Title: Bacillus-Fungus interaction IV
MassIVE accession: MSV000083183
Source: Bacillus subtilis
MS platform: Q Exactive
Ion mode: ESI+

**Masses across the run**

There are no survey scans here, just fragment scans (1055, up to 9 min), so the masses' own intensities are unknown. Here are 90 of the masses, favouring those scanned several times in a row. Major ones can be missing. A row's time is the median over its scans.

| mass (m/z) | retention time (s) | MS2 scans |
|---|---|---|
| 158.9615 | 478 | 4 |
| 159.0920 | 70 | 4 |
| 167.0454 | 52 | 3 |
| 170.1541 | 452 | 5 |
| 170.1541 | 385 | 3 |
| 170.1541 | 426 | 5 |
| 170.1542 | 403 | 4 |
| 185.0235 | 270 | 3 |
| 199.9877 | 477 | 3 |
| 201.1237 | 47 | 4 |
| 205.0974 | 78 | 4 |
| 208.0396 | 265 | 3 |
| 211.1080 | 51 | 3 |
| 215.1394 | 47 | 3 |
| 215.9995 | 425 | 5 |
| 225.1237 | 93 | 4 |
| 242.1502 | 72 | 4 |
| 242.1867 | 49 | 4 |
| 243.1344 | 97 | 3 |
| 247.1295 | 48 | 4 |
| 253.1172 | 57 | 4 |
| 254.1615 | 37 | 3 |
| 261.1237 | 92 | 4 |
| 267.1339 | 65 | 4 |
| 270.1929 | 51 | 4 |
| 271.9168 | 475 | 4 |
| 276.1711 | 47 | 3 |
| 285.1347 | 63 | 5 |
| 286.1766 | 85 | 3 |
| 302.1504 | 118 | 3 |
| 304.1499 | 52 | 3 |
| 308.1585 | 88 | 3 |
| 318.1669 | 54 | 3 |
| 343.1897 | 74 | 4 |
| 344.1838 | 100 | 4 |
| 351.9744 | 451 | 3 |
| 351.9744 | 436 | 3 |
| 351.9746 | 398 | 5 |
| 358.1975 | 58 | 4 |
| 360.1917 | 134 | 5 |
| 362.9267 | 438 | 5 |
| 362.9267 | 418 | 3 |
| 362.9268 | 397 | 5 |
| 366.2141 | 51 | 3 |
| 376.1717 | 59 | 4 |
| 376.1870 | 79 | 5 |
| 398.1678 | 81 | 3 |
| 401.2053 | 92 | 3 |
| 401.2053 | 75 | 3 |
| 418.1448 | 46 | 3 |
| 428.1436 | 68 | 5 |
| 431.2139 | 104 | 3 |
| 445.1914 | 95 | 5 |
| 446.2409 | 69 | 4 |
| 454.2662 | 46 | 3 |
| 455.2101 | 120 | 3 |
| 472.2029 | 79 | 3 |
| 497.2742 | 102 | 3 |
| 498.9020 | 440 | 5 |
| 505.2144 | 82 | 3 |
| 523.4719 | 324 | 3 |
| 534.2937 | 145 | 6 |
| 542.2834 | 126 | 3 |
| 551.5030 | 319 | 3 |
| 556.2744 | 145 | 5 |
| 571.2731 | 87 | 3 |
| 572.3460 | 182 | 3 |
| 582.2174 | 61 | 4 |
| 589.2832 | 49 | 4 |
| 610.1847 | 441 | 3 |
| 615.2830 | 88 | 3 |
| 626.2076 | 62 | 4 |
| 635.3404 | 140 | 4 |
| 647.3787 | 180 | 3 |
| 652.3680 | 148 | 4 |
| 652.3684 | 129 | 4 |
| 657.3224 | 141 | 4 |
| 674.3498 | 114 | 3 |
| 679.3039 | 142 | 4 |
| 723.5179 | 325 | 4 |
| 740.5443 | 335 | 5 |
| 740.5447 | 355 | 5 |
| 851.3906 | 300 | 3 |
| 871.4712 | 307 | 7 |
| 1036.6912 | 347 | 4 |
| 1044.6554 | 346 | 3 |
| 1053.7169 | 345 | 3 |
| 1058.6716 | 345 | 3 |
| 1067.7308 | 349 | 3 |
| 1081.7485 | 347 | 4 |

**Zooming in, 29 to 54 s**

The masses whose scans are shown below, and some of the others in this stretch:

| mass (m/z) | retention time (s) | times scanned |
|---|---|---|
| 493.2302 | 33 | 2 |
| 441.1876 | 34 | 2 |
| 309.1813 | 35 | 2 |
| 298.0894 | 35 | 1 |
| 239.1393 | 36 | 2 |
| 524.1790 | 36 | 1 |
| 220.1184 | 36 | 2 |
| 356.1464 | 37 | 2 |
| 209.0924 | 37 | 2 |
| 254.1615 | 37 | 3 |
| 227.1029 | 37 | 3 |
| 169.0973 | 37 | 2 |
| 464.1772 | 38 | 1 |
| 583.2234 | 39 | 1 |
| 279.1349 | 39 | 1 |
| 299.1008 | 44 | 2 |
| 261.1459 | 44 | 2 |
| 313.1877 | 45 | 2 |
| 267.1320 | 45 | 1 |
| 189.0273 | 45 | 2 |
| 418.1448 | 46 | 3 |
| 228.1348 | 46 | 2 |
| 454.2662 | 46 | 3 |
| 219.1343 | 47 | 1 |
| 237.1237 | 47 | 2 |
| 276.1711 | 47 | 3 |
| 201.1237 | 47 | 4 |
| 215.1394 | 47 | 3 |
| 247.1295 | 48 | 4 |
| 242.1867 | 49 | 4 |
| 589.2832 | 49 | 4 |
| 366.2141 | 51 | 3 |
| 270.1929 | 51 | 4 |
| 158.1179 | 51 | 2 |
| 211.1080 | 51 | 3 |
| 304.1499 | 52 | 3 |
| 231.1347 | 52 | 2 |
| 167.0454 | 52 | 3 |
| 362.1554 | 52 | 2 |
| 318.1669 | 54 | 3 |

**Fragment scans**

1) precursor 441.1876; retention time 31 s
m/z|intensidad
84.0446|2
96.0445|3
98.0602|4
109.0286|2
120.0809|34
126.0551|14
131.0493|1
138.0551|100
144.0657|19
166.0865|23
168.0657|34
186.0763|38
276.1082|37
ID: C20H29N2O9+; most likely C20H28N2O9 as [M+H]+. No structure assigned. Estimated probability 1.00.
Peaks: m/z 98.0602 C5H8NO+ | m/z 120.0809 C8H10N+ | m/z 126.0551 C6H8NO2+ | m/z 138.0551 C7H8NO2+ | m/z 144.0657 C6H10NO3+ | m/z 166.0865 C9H12NO2+ | m/z 168.0657 C8H10NO3+ | m/z 186.0763 C8H12NO4+ | m/z 276.1082 C11H18NO7+ (C9H11NO2 lost)

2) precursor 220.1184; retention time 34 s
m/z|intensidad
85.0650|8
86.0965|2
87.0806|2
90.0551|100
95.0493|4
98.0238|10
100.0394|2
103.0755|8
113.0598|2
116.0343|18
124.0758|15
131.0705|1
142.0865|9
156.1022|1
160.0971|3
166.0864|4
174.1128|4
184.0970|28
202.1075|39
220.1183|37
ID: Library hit: pantothenic acid; C9H17NO5; [M+H]+; CC(C)(CO)C(O)C(=O)NCCC(=O)O.
Peaks: m/z 85.0650 C5H9O+ (C4H9NO4 lost) | m/z 86.0965 C5H12N+ (C4H6O5 lost) | m/z 87.0806 C5H11O+ (C4H7NO4 lost) | m/z 90.0551 C3H8NO2+ (C6H10O3 lost) | m/z 95.0493 C6H7O+ | m/z 98.0238 C4H4NO2+ | m/z 100.0394 C4H6NO2+ (C5H12O3 lost) | m/z 103.0755 C5H11O2+ from *C(O)C(C)(C)CO | m/z 113.0598 C6H9O2+ (C3H9NO3 lost) | m/z 116.0343 C4H6NO3+ from *C(=O)NCCC(=O)O | m/z 124.0758 C7H10NO+ | m/z 131.0705 C6H11O3+ from *C(=O)C(O)C(C)(C)CO | m/z 142.0865 C7H12NO2+ (C2H6O3 lost) | m/z 156.1022 C8H14NO2+ (CH2O2 + H2O lost) | m/z 160.0971 C7H14NO3+ from *CNC(=O)C(O)C(C)(C)CO | m/z 166.0864 C9H12NO2+ (3 H2O lost) | m/z 174.1128 C8H16NO3+ (CH2O2 lost) | m/z 184.0970 C9H14NO3+ (2 H2O lost) | m/z 202.1075 C9H16NO4+ (H2O lost) | m/z 220.1183 precursor

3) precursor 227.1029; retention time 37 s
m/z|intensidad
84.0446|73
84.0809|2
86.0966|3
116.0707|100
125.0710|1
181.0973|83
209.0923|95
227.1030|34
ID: The ion is C10H15N2O4+. Estimated probability 1.00. Class: Carboxylic acids and derivatives.
Peaks: m/z 84.0446 C4H6NO+ (C6H9NO3 lost) | m/z 116.0707 C5H10NO2+ (C5H5NO2 lost) | m/z 181.0973 C9H13N2O2+ (CH2O2 lost) | m/z 209.0923 C10H13N2O3+ (H2O lost) | m/z 227.1030 precursor

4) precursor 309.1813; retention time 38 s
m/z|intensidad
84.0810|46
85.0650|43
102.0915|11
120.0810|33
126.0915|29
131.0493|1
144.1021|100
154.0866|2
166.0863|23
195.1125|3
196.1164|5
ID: Tentative composition C16H25N2O4+. Estimated probability 0.60.
Peaks: m/z 84.0810 C5H10N+ | m/z 85.0650 C5H9O+ | m/z 102.0915 C5H12NO+ | m/z 120.0810 C8H10N+ (C8H15NO4 lost) | m/z 126.0915 C7H12NO+ (C9H13NO3 lost) | m/z 144.1021 C7H14NO2+ (C9H11NO2 lost) | m/z 166.0863 C9H12NO2+ (C7H13NO2 lost)

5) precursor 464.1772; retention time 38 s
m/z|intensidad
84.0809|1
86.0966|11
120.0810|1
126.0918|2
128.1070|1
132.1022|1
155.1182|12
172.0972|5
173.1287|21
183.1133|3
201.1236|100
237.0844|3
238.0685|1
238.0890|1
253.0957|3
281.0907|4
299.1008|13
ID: By mass alone: 173.1287 C8H17N2O2+, 155.1182 C8H15N2O+, 86.0966 C5H12N+. No formula scored well. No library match.

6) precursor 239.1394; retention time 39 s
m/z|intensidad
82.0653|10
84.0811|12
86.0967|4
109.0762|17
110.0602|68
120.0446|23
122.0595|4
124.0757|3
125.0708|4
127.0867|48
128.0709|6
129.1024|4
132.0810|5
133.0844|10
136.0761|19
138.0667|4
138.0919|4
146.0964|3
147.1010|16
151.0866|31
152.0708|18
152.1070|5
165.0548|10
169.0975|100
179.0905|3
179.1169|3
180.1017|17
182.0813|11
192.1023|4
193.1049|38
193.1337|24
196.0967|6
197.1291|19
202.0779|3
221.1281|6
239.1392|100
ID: The ion is C12H19N2O3+. Estimated probability 0.95.
Peaks: m/z 82.0653 C5H8N+ (C7H11NO3 lost) | m/z 84.0811 C5H10N+ (C7H9NO3 lost) | m/z 109.0762 C6H9N2+ (C6H10O3 lost) | m/z 110.0602 C6H8NO+ (C6H11NO2 lost) | m/z 120.0446 C7H6NO+ (C5H13NO2 lost) | m/z 127.0867 C6H11N2O+ (C6H8O2 lost) | m/z 128.0709 C6H10NO2+ (C6H9NO lost) | m/z 129.1024 C6H13N2O+ (C6H6O2 lost) | m/z 132.0810 C9H10N+ (C3H9NO3 lost) | m/z 136.0761 C8H10NO+ (C4H9NO2 lost) | m/z 147.1010 C7H15O3+ (C5H4N2 lost) | m/z 151.0866 C8H11N2O+ (C4H8O2 lost) | m/z 152.0708 C8H10NO2+ (C4H9NO lost) | m/z 152.1070 C9H14NO+ (C3H5NO2 lost) | m/z 165.0548 C9H9O3+ (C3H10N2 lost) | m/z 169.0975 C8H13N2O2+ (C4H6O lost) | m/z 180.1017 C10H14NO2+ (C2H5NO lost) | m/z 182.0813 C9H12NO3+ (C3H7N lost) | m/z 193.1337 C11H17N2O+ (CH2O2 lost) | m/z 196.0967 C10H14NO3+ (C2H5N lost) | m/z 197.1291 C10H17N2O2+ (C2H2O lost) | m/z 221.1281 C12H17N2O2+ (H2O lost) | m/z 239.1392 precursor

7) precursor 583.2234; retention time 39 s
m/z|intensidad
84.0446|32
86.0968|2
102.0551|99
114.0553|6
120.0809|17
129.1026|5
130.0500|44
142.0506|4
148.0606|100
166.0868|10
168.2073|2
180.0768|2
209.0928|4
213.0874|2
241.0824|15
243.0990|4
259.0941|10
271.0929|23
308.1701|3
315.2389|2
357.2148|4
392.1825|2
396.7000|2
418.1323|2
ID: By mass alone: 130.0500 C5H8NO3+, 129.1026 C6H13N2O+, 120.0809 C8H10N+, 114.0553 C5H8NO2+, 102.0551 C4H8NO2+, 84.0446 C4H6NO+. No formula scored well. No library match.

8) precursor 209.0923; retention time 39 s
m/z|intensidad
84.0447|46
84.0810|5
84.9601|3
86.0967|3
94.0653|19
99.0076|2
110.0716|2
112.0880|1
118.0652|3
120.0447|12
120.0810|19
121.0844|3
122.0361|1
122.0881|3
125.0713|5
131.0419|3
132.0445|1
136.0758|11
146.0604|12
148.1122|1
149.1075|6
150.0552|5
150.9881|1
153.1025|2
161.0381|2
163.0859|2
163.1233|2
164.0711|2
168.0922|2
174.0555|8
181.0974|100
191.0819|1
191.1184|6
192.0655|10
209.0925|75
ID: The ion is C10H13N2O3+. Estimated probability 1.00.
Peaks: m/z 84.0447 C4H6NO+ (C6H7NO2 lost) | m/z 84.0810 C5H10N+ (C5H3NO3 lost) | m/z 94.0653 C6H8N+ (C4H5NO3 lost) | m/z 120.0447 C7H6NO+ (C3H7NO2 lost) | m/z 120.0810 C8H10N+ (C2H3NO3 lost) | m/z 125.0713 C6H9N2O+ (C4H4O2 lost) | m/z 136.0758 C8H10NO+ (C2H3NO2 lost) | m/z 146.0604 C9H8NO+ (CH5NO2 lost) | m/z 150.0552 C8H8NO2+ (C2H5NO lost) | m/z 174.0555 C10H8NO2+ (H2O + NH3 lost) | m/z 181.0974 C9H13N2O2+ (CO lost) | m/z 192.0655 C10H10NO3+ (NH3 lost) | m/z 209.0925 precursor

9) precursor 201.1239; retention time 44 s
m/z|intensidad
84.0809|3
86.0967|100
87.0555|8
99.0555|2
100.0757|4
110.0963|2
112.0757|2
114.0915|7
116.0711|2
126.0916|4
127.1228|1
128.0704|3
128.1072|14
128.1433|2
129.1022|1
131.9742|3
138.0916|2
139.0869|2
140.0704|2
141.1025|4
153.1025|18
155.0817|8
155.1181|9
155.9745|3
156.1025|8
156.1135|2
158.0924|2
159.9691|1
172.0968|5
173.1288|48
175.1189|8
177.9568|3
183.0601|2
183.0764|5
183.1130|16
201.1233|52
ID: The ion is C9H17N2O3+. May be an in-source fragment. Estimated probability 1.00.
Peaks: m/z 86.0967 C5H12N+ (C4H5NO3 lost) | m/z 87.0555 C3H7N2O+ (C6H10O2 lost) | m/z 114.0915 C6H12NO+ (C3H5NO2 lost) | m/z 126.0916 C7H12NO+ (C2H5NO2 lost) | m/z 128.1072 C7H14NO+ (C2H3NO2 lost) | m/z 141.1025 C7H13N2O+ (C2H4O2 lost) | m/z 153.1025 C8H13N2O+ (CH4O2 lost) | m/z 155.0817 C7H11N2O2+ (C2H6O lost) | m/z 155.1181 C8H15N2O+ (CH2O2 lost) | m/z 156.1025 C8H14NO2+ (CH3NO lost) | m/z 172.0968 C8H14NO3+ (CH3N lost) | m/z 173.1288 C8H17N2O2+ (CO lost) | m/z 183.1130 C9H15N2O2+ (H2O lost) | m/z 201.1233 precursor

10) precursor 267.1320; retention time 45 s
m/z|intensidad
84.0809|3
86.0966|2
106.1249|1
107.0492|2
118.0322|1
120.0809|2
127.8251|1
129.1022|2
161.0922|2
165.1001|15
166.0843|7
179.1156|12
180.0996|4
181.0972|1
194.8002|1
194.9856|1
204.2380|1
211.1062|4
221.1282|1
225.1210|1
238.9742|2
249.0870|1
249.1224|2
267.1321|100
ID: C11H20N2NaO4+; most likely C11H20N2O4 as [M+Na]+. No structure assigned. Estimated probability 0.99.
Peaks: m/z 84.0809 C5H10N+ (C6H10NNaO4 lost) | m/z 86.0966 C5H12N+ (C6H8NNaO4 lost) | m/z 107.0492 C7H7O+ | m/z 120.0809 C8H10N+ | m/z 129.1022 C6H13N2O+ (C5H7NaO3 lost) | m/z 161.0922 C6H13N2O3+ (C5H7NaO lost) | m/z 165.1001 C7H14N2NaO+ (C4H6O3 lost) | m/z 166.0843 C7H13NNaO2+ (C4H7NO2 lost) | m/z 179.1156 C8H16N2NaO+ (C3H4O3 lost) | m/z 180.0996 C8H15NNaO2+ (C3H5NO2 lost) | m/z 181.0972 C9H13N2O2+ | m/z 211.1062 C8H16N2NaO3+ (C3H4O lost) | m/z 225.1210 C9H18N2NaO3+ (C2H2O lost) | m/z 249.1224 C11H18N2NaO3+ (H2O lost) | m/z 267.1321 precursor
Possible structures for C11H20N2O4 [M+Na]+ (probability): CCC(=O)NC(CCCCNC(C)=O)C(=O)O (in silico), p=0.14 | something else, p=0.86

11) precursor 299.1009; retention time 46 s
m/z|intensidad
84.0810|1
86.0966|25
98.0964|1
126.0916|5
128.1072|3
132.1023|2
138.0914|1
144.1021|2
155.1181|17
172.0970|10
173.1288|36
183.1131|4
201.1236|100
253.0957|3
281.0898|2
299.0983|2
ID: C9H20N2O7P+; most likely C9H19N2O7P as [M+H]+. No structure assigned. Estimated probability 0.99. Class: Carboxylic acids and derivatives.
Peaks: m/z 86.0966 C5H12N+ | m/z 126.0916 C7H12NO+ (C2H8NO6P lost) | m/z 155.1181 C8H15N2O+ (CH5O6P lost) | m/z 172.0970 C8H14NO3+ (CH6NO4P lost) | m/z 173.1288 C8H17N2O2+ (CH3O5P lost) | m/z 201.1236 C9H17N2O3+ (H3PO4 lost) | m/z 299.0983 precursor

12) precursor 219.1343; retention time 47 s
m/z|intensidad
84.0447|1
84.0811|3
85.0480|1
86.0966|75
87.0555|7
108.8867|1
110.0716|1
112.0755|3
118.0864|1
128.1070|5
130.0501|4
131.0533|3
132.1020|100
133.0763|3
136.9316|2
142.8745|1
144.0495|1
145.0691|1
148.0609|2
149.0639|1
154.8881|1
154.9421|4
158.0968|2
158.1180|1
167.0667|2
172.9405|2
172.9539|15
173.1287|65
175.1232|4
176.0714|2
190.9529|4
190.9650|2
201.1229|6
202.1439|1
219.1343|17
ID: [M+H]+ of C9H18N2O4; a weak lead is Serylleucine, CC(C)CC(NC(=O)C(N)CO)C(=O)O or something close to it. Estimated probability 0.60. Class: Carboxylic acids and derivatives.
Peaks: m/z 86.0966 C5H12N+ (C4H7NO4 lost) | m/z 87.0555 C3H7N2O+ (C6H12O3 lost) | m/z 128.1070 C7H14NO+ (C2H5NO3 lost) | m/z 130.0501 C5H8NO3+ (C4H11NO lost) | m/z 132.1020 C6H14NO2+ (C3H5NO2 lost) | m/z 173.1287 C8H17N2O2+ (CH2O2 lost) | m/z 201.1229 C9H17N2O3+ (H2O lost) | m/z 219.1343 precursor

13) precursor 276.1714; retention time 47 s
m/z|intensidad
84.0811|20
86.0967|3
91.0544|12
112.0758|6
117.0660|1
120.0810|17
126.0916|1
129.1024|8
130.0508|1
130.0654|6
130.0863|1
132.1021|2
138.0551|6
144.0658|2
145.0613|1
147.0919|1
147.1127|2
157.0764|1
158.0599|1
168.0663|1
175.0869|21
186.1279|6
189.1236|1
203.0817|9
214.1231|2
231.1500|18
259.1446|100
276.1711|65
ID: The ion is C15H22N3O2+. Estimated probability 1.00.
Peaks: m/z 84.0811 C5H10N+ (C10H12N2O2 lost) | m/z 91.0544 C7H7+ (C8H15N3O2 lost) | m/z 112.0758 C6H10NO+ (C9H12N2O lost) | m/z 120.0810 C8H10N+ (C7H12N2O2 lost) | m/z 129.1024 C6H13N2O+ (C9H9NO lost) | m/z 130.0654 C9H8N+ (C6H14N2O2 lost) | m/z 138.0551 C7H8NO2+ (C8H14N2 lost) | m/z 175.0869 C10H11N2O+ (C5H11NO lost) | m/z 186.1279 C13H16N+ (C2H6N2O2 lost) | m/z 203.0817 C11H11N2O2+ (C4H11N lost) | m/z 231.1500 C14H19N2O+ (CH3NO lost) | m/z 259.1446 C15H19N2O2+ (NH3 lost) | m/z 276.1711 precursor
Possible structures for C15H21N3O2 [M+H]+ (probability): 3-(4-aminobutyl)-6-benzylpiperazine-2,5-dione, NCCCCC1NC(=O)C(Cc2ccccc2)NC1=O, p=0.41 | something else, p=0.59

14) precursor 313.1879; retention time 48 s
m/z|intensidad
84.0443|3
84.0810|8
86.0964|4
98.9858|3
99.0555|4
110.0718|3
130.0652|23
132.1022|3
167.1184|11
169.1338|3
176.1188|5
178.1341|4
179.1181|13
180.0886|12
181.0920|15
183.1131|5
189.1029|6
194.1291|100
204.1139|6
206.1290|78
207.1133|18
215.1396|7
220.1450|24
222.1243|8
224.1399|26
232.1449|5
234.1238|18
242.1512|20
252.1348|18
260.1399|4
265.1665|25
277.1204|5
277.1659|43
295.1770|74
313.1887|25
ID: C14H25N4O4+; most likely C14H24N4O4 as [M+H]+. No structure assigned. Estimated probability 0.92. Class: Carboxylic acids and derivatives.
Peaks: m/z 84.0810 C5H10N+ | m/z 99.0555 C4H7N2O+ | m/z 130.0652 C9H8N+ | m/z 167.1184 C9H15N2O+ (C5H10N2O3 lost) | m/z 176.1188 C10H14N3+ (C4H11NO4 lost) | m/z 178.1341 C10H16N3+ (C4H9NO4 lost) | m/z 179.1181 C10H15N2O+ (C4H10N2O3 lost) | m/z 180.0886 C9H12N2O2+• | m/z 183.1131 C9H15N2O2+ (C5H10N2O2 lost) | m/z 189.1029 C11H13N2O+ | m/z 194.1291 C10H16N3O+ (C4H9NO3 lost) | m/z 204.1139 C11H14N3O+ | m/z 206.1290 C11H16N3O+ (C3H9NO3 lost) | m/z 207.1133 C11H15N2O2+ (C3H10N2O2 lost) | m/z 215.1396 C10H19N2O3+ (C4H6N2O lost) | m/z 220.1450 C12H18N3O+ (C2H7NO3 lost) | m/z 222.1243 C11H16N3O2+ (C3H9NO2 lost) | m/z 224.1399 C11H18N3O2+ (C3H7NO2 lost) | m/z 232.1449 C13H18N3O+ | m/z 234.1238 C12H16N3O2+ | m/z 252.1348 C12H18N3O3+ (C2H7NO lost) | m/z 265.1665 C13H21N4O2+ (CH4O2 lost) | m/z 277.1659 C14H21N4O2+ (2 H2O lost) | m/z 295.1770 C14H23N4O3+ (H2O lost) | m/z 313.1887 precursor

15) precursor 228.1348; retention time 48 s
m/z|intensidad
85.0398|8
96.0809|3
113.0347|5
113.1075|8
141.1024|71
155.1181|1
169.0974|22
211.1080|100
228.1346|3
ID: C10H18N3O3+; most likely C10H17N3O3 as [M+H]+. No structure assigned. Estimated probability 0.90.
Peaks: m/z 85.0398 C3H5N2O+ (C7H13NO2 lost) | m/z 113.0347 C4H5N2O2+ (C6H13NO lost) | m/z 113.1075 C6H13N2+ (C4H5NO3 lost) | m/z 141.1024 C7H13N2O+ (C3H5NO2 lost) | m/z 169.0974 C8H13N2O2+ (C2H5NO lost) | m/z 211.1080 C10H15N2O3+ (NH3 lost) | m/z 228.1346 precursor
Possible structures for C10H17N3O3 [M+H]+ (probability): Cordycedipeptide A, CCC(C)C1NC(=O)C(CC(N)=O)NC1=O, p=0.39 | CC(C)CC1NC(=O)C(CC(N)=O)NC1=O, p=0.20 | something else, p=0.41

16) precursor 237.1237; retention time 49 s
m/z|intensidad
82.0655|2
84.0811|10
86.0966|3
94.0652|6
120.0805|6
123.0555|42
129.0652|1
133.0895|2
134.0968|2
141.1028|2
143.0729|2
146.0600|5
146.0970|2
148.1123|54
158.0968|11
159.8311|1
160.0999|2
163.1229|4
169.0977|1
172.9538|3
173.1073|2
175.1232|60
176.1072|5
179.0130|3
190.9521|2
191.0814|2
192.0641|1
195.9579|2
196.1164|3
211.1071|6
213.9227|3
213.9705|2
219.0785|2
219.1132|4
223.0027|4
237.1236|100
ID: C12H17N2O3+; most likely C12H16N2O3 as [M+H]+. No structure assigned. Estimated probability 0.70.
Peaks: m/z 84.0811 C5H10N+ (C7H7NO3 lost) | m/z 86.0966 C5H12N+ (C7H5NO3 lost) | m/z 94.0652 C6H8N+ (C6H9NO3 lost) | m/z 120.0805 C8H10N+ (C4H7NO3 lost) | m/z 123.0555 C6H7N2O+ (C6H10O2 lost) | m/z 146.0600 C9H8NO+ (C3H9NO2 lost) | m/z 148.1123 C10H14N+ (C2H3NO3 lost) | m/z 158.0968 C11H12N+ (CH5NO3 lost) | m/z 163.1229 C10H15N2+ (C2H2O3 lost) | m/z 175.1232 C11H15N2+ (CH2O3 lost) | m/z 176.1072 C11H14NO+ (CH3NO2 lost) | m/z 211.1071 C10H15N2O3+ (C2H2 lost) | m/z 219.1132 C12H15N2O2+ (H2O lost) | m/z 237.1236 precursor

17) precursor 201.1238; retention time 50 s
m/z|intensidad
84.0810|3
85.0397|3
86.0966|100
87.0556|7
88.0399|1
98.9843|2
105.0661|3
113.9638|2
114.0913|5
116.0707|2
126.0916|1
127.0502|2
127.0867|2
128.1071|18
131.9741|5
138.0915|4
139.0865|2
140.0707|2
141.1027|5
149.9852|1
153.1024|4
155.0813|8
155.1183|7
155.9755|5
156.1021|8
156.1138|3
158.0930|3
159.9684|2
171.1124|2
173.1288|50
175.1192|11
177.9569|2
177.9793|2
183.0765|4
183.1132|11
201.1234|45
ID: Elutes with scan 12, and the two masses fit one molecule, C9H18N2O4, as [M+H]+ there and [M+H-H2O]+ here. So this ion is probably C9H17N2O3+.
Peaks: m/z 86.0966 C5H12N+ (C4H5NO3 lost) | m/z 87.0556 C3H7N2O+ (C6H10O2 lost) | m/z 114.0913 C6H12NO+ (C3H5NO2 lost) | m/z 128.1071 C7H14NO+ (C2H3NO2 lost) | m/z 138.0915 C8H12NO+ (CH5NO2 lost) | m/z 141.1027 C7H13N2O+ (C2H4O2 lost) | m/z 155.0813 C7H11N2O2+ (C2H6O lost) | m/z 155.1183 C8H15N2O+ (CH2O2 lost) | m/z 156.1021 C8H14NO2+ (CH3NO lost) | m/z 173.1288 C8H17N2O2+ (CO lost) | m/z 183.1132 C9H15N2O2+ (H2O lost) | m/z 201.1234 precursor

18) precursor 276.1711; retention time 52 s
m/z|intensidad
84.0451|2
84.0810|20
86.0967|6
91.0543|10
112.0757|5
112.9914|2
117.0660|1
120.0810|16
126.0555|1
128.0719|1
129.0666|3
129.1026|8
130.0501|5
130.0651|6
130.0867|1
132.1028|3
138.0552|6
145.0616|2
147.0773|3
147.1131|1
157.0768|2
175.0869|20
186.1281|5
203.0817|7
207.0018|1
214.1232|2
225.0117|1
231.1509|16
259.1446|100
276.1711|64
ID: The ion is C15H22N3O2+. Estimated probability 1.00.
Peaks: m/z 84.0810 C5H10N+ (C10H12N2O2 lost) | m/z 86.0967 C5H12N+ (C10H10N2O2 lost) | m/z 91.0543 C7H7+ (C8H15N3O2 lost) | m/z 112.0757 C6H10NO+ (C9H12N2O lost) | m/z 120.0810 C8H10N+ (C7H12N2O2 lost) | m/z 129.1026 C6H13N2O+ (C9H9NO lost) | m/z 130.0651 C9H8N+ (C6H14N2O2 lost) | m/z 138.0552 C7H8NO2+ (C8H14N2 lost) | m/z 175.0869 C10H11N2O+ (C5H11NO lost) | m/z 186.1281 C13H16N+ (C2H6N2O2 lost) | m/z 203.0817 C11H11N2O2+ (C4H11N lost) | m/z 259.1446 C15H19N2O2+ (NH3 lost) | m/z 276.1711 precursor
Possible structures for C15H21N3O2 [M+H]+ (probability): 3-(4-aminobutyl)-6-benzylpiperazine-2,5-dione, NCCCCC1NC(=O)C(Cc2ccccc2)NC1=O, p=0.41 | something else, p=0.59

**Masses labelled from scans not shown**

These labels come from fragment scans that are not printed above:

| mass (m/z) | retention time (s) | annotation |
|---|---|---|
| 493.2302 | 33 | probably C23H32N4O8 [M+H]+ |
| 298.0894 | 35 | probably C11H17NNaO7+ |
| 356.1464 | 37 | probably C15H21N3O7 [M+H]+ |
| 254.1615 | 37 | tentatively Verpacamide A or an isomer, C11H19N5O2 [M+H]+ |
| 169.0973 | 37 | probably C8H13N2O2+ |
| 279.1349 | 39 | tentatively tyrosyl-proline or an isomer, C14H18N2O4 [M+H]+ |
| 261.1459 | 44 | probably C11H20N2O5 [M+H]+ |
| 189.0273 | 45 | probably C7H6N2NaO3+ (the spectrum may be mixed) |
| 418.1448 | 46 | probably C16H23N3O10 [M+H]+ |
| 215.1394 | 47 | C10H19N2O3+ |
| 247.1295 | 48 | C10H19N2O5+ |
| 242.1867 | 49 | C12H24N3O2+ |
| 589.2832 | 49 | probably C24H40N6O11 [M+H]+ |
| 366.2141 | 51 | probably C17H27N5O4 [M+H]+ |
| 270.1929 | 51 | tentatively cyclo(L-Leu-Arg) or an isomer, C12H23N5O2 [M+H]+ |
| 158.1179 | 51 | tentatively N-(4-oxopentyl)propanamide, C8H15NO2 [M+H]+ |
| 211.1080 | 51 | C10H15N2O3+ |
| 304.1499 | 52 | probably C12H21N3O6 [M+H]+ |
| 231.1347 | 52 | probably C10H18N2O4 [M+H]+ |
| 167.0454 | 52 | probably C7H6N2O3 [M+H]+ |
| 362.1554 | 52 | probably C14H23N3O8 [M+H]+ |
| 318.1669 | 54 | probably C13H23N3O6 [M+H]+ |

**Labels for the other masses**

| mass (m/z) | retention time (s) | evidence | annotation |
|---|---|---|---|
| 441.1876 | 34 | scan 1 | probably C20H28N2O9 [M+H]+ |
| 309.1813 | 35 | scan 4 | tentatively C16H25N2O4+ |
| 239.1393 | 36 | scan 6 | C12H19N2O3+ |
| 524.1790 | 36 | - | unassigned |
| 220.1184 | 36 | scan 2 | putatively pantothenic acid, C9H17NO5 [M+H]+ |
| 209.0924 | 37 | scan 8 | C10H13N2O3+ |
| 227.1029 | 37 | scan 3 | C10H15N2O4+ |
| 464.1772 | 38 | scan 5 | unassigned |
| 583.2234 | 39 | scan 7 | unassigned |
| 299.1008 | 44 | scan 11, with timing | probably C9H19N2O7P [M+H]+, though it may just be [M+K]+ of the molecule that gives 261.1459 (C11H20N2O5) |
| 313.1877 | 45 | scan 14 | probably C14H24N4O4 [M+H]+ |
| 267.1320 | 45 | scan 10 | probably C11H20N2O4 [M+Na]+ |
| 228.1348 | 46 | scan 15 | probably C10H17N3O3 [M+H]+ |
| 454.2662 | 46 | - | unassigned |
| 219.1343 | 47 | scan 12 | tentatively Serylleucine or an isomer, C9H18N2O4 [M+H]+ |
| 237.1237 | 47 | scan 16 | probably C12H16N2O3 [M+H]+ |
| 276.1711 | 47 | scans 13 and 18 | C15H22N3O2+ |
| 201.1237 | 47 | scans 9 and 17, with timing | probably [M+H-H2O]+ of the molecule that gives 219.1343 (tentatively Serylleucine or an isomer) |

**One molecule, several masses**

- At 47 s, 2 masses probably come from one molecule, tentatively Serylleucine or an isomer (C9H18N2O4): 219.1343 [M+H]+ and 201.1237 [M+H-H2O]+.